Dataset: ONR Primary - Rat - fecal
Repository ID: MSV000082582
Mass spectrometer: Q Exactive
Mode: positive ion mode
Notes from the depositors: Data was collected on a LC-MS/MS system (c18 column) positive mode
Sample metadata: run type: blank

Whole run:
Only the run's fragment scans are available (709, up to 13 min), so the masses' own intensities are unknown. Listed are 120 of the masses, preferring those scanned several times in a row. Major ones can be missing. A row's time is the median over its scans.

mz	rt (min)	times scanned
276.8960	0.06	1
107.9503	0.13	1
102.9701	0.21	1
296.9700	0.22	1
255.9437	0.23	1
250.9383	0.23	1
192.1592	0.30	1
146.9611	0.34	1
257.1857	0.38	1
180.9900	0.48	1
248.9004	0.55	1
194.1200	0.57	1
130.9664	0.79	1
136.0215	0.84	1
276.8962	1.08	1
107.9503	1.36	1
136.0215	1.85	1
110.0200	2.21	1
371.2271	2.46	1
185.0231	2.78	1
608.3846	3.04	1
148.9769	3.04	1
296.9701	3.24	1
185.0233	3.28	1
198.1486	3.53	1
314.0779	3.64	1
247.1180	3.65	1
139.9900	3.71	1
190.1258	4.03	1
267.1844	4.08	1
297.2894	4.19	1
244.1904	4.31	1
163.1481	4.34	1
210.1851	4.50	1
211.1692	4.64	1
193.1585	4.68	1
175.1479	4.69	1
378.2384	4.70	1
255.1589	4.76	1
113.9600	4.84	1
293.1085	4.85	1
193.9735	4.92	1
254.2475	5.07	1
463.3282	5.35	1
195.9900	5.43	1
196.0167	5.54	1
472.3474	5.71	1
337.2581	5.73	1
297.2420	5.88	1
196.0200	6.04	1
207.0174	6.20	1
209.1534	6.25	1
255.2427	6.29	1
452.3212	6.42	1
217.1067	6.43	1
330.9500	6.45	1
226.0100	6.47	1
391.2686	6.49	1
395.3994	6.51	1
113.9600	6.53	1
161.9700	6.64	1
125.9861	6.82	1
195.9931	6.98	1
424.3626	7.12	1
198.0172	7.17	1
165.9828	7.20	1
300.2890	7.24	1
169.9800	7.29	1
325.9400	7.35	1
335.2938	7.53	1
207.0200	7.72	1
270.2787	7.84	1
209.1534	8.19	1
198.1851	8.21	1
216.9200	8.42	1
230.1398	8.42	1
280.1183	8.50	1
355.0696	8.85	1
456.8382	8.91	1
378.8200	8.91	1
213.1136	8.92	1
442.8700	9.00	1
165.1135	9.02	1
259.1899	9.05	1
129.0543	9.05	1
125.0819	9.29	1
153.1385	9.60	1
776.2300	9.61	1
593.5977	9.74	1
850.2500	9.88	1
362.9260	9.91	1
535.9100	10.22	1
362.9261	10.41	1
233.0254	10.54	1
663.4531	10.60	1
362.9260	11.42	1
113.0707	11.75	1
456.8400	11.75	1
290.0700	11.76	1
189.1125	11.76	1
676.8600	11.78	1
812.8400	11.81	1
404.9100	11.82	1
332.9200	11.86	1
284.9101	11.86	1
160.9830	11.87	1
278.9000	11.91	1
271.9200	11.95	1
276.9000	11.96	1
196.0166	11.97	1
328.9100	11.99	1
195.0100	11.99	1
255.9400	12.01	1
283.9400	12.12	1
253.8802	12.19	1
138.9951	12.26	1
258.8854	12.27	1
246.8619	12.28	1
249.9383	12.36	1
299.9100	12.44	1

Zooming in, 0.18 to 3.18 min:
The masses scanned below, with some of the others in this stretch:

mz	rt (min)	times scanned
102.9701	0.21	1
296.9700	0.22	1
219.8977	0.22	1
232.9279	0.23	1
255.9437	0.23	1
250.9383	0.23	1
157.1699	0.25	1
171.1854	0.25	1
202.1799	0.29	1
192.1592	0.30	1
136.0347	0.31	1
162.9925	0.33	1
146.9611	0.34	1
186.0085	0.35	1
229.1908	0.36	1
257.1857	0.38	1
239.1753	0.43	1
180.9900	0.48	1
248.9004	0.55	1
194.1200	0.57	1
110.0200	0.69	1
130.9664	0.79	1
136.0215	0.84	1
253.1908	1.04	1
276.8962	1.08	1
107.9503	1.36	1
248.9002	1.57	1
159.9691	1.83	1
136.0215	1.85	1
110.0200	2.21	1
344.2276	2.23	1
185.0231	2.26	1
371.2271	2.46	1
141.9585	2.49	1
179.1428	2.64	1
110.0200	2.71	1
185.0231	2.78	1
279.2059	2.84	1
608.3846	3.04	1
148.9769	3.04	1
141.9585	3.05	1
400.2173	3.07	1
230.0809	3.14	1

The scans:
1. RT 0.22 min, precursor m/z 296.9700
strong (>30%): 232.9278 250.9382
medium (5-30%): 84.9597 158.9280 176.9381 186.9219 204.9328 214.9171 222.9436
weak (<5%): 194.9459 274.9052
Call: Likely inorganic or metal-containing ion. Estimated probability 0.80.

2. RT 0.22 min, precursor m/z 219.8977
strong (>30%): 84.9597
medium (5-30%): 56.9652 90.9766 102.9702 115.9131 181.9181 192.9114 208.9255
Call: Likely inorganic or metal-containing ion. Estimated probability 0.80.

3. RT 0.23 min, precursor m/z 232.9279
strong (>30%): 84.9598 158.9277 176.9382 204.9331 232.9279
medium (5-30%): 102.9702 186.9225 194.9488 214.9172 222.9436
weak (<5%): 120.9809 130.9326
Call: Likely inorganic or metal-containing ion. Estimated probability 0.80.

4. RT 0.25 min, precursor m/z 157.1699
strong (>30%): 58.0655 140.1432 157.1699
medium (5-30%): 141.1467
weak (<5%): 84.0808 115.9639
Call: 4-Amino-2,2,6,6-tetramethylpyridine, C9H20N2, [M+H]+, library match (level 2). SMILES C1(C)(C)CC(N)CC(C)(C)N1. Compound class: Organoheterocyclic compounds / Piperidines.
Peak assignments:
  58.0655 C3H8N+
  84.0808 C5H10N+ tetrahydropyridinium (piperidine type)
  140.1432 C9H18N+
  157.1699 C9H21N2+ precursor

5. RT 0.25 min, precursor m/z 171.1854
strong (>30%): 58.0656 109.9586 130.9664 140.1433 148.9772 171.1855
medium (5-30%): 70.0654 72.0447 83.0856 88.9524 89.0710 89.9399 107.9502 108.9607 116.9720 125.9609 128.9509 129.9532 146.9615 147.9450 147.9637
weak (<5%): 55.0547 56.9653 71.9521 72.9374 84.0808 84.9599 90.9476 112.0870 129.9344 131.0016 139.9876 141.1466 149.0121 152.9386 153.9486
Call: Ion C10H23N2+, likely [M+H]+ of C10H22N2; structure open.

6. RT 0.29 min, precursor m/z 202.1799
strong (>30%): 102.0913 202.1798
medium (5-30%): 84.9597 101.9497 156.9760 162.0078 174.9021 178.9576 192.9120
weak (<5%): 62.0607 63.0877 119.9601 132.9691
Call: Ion formula C11H24NO2+; adduct and structure open. A better scan would help confirm this.

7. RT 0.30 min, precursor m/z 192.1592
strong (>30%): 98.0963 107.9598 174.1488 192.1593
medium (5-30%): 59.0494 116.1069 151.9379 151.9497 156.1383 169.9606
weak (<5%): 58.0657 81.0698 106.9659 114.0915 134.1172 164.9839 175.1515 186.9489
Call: Ion C9H22NO3+, likely [M+H]+ of C9H21NO3; structure open. Estimated probability 0.97.
Peak assignments:
  59.0494 C3H7O+
  98.0963 C6H12N+
  116.1069 C6H14NO+
  156.1383 C9H18NO+
  174.1488 C9H20NO2+
  192.1593 C9H22NO3+ precursor
Possible structures for C9H21NO3 [M+H]+ (probability):
  Triisopropanolamine, CC(O)CN(CC(C)O)CC(C)O 0.41
  1-[2-hydroxypropan-2-yl(1-hydroxypropyl)amino]propan-1-ol, CCC(O)N(C(O)CC)C(C)(C)O 0.05
  none of these 0.54

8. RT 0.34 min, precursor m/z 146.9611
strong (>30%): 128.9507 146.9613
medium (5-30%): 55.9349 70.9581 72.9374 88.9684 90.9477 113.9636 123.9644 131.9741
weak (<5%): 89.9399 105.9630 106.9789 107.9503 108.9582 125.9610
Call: Likely inorganic or metal-containing ion. Estimated probability 0.80.

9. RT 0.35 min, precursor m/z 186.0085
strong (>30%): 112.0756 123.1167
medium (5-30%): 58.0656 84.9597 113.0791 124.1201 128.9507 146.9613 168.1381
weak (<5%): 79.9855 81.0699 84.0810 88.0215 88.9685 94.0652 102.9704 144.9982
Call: Likely inorganic or metal-containing ion. A better scan would help confirm this. Estimated probability 0.78.

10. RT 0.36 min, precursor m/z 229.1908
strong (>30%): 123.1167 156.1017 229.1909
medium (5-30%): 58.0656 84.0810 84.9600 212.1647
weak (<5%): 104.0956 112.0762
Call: Ion C12H25N2O2+, likely [M+H]+ of C12H24N2O2; structure open. Estimated probability 0.88.
Peak assignments:
  58.0656 C3H8N+
  84.0810 C5H10N+
  112.0762 C6H10NO+
  123.1167 C9H15+
  156.1017 C8H14NO2+
  212.1647 C12H22NO2+
  229.1909 C12H25N2O2+ precursor
Possible structures for C12H24N2O2 [M+H]+ (probability):
  2-methoxy-N-(2,2,6,6-tetramethylpiperidin-4-yl)acetamide, COCC(=O)NC1CC(C)(C)NC(C)(C)C1 0.11
  3-hydroxy-N-(2,2,6,6-tetramethylpiperidin-4-yl)propanamide, CC1(C)CC(NC(=O)CCO)CC(C)(C)N1 0.10
  none of these 0.79

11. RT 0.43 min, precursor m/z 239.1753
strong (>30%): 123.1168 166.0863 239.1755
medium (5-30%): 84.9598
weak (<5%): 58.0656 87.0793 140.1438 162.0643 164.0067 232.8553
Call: Ion C13H23N2O2+, likely [M+H]+ of C13H22N2O2; structure open. Estimated probability 0.77.
Peak assignments:
  58.0656 C3H8N+
  123.1168 C9H15+
  140.1438 C9H18N+
  166.0863 C9H12NO2+
  239.1755 C13H23N2O2+ precursor
Possible structures for C13H22N2O2 [M+H]+ (probability):
  1-(2,2,6,6-tetramethylpiperidin-4-yl)pyrrolidine-2,5-dione, CC1(C)CC(N2C(=O)CCC2=O)CC(C)(C)N1 0.24
  1-(2,2,6,6-tetramethylpiperidin-4-yl)pyrrolidine-2,4-dione, CC1(C)CC(N2CC(=O)CC2=O)CC(C)(C)N1 0.16
  3-(2,2,6,6-tetramethylpiperidin-4-yl)pyrrolidine-2,5-dione, CC1(C)CC(C2CC(=O)NC2=O)CC(C)(C)N1 0.06
  none of these 0.54

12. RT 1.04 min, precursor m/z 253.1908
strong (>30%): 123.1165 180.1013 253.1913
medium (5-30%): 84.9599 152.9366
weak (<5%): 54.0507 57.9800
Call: Tentative composition C14H25N2O2+. Estimated probability 0.71.
Peak assignments:
  123.1165 C9H15+
  180.1013 C10H14NO2+
  253.1913 C14H25N2O2+ precursor

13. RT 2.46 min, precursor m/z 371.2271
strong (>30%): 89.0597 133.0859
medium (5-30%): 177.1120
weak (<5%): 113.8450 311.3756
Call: [M+H]+ of C16H34O9: Octaethylene glycol, OCCOCCOCCOCCOCCOCCOCCOCCO. Estimated probability 0.92. Likely class: Organooxygen compounds.
Peak assignments:
  89.0597 C4H9O2+ from *CCOCCO
  133.0859 C6H13O3+ from *CCOCCOCCO
  177.1120 C8H17O4+ from *CCOCCOCCOCCO
Possible structures for C16H34O9 [M+H]+ (probability):
  Octaethylene glycol, OCCOCCOCCOCCOCCOCCOCCOCCO 0.92
  none of these 0.08

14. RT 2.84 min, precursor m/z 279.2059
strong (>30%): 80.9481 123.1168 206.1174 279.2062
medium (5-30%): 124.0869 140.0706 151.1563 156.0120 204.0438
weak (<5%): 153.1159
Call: No annotation.

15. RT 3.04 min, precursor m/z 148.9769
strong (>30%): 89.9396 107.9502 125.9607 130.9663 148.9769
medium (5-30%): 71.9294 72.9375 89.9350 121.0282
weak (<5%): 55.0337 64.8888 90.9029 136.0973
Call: Likely inorganic or metal-containing ion. Estimated probability 0.80.

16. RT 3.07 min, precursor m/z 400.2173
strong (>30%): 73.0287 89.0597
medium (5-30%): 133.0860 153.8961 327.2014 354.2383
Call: Tentative composition C16H34NO10+. Estimated probability 0.65.
Peak assignments:
  73.0287 C3H5O2+
  89.0597 C4H9O2+
  133.0860 C6H13O3+
  327.2014 C14H31O8+
Possible structures for C16H30O10 [M+NH4]+ (probability):
  O=C(O)CCOCCOCCOCCOCCOCCOCCC(=O)O 0.38
  O=COCCOCCOCCOCCOCCOCCOCCOC=O (in silico) 0.03
  none of these 0.59

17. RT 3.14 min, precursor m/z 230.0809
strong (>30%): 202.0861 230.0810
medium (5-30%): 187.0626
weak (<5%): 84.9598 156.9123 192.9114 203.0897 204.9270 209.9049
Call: Ion formula C13H12NO3+; adduct and structure open. Estimated probability 0.98.
Peak assignments:
  187.0626 C11H9NO2+•
  202.0861 C12H12NO2+
  230.0810 C13H12NO3+ precursor
Possible structures for C13H11NO3 [M+H]+ (probability):
  CC1=CC(=O)c2c(C=O)c3n(c2C1=O)CCC3 0.09
  5-(3-methoxyphenoxy)pyridine-3-carbaldehyde, COc1cccc(Oc2cncc(C=O)c2)c1 0.03
  none of these 0.88

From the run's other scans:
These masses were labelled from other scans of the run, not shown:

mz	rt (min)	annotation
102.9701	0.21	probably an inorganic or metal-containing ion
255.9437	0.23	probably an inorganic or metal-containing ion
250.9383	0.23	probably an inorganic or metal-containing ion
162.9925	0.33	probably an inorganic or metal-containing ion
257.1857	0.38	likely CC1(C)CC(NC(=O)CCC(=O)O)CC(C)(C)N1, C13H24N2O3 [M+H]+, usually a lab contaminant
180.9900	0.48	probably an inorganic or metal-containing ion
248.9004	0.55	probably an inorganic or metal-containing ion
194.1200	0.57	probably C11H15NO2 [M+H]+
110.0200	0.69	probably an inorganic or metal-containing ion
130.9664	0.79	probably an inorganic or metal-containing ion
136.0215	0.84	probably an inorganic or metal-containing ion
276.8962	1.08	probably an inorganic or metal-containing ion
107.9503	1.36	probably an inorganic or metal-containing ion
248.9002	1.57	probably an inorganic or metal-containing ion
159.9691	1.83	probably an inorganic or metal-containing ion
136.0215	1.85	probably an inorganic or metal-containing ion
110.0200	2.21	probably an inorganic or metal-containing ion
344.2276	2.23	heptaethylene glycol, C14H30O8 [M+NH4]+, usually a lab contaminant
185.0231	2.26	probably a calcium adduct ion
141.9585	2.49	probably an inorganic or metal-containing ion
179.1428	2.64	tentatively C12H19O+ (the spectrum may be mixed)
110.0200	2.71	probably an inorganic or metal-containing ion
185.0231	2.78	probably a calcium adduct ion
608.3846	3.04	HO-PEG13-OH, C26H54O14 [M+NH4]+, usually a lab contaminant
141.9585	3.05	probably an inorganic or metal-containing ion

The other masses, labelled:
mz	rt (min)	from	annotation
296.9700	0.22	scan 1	probably an inorganic or metal-containing ion
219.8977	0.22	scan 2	probably an inorganic or metal-containing ion
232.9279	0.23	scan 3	probably an inorganic or metal-containing ion
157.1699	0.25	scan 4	putatively 4-Amino-2,2,6,6-tetramethylpyridine, C9H20N2 [M+H]+, usually a lab contaminant
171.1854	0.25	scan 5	probably C10H22N2 [M+H]+
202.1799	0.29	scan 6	probably C11H24NO2+
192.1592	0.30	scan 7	probably C9H21NO3 [M+H]+
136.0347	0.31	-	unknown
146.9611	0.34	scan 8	probably an inorganic or metal-containing ion
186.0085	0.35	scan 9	probably an inorganic or metal-containing ion
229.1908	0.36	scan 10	probably C12H24N2O2 [M+H]+
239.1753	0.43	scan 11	probably C13H22N2O2 [M+H]+
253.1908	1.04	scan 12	tentatively C14H25N2O2+
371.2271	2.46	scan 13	Octaethylene glycol, C16H34O9 [M+H]+, usually a lab contaminant
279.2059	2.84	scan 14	unknown
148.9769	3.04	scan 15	probably an inorganic or metal-containing ion
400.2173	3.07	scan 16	tentatively C16H34NO10+
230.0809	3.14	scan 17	C13H12NO3+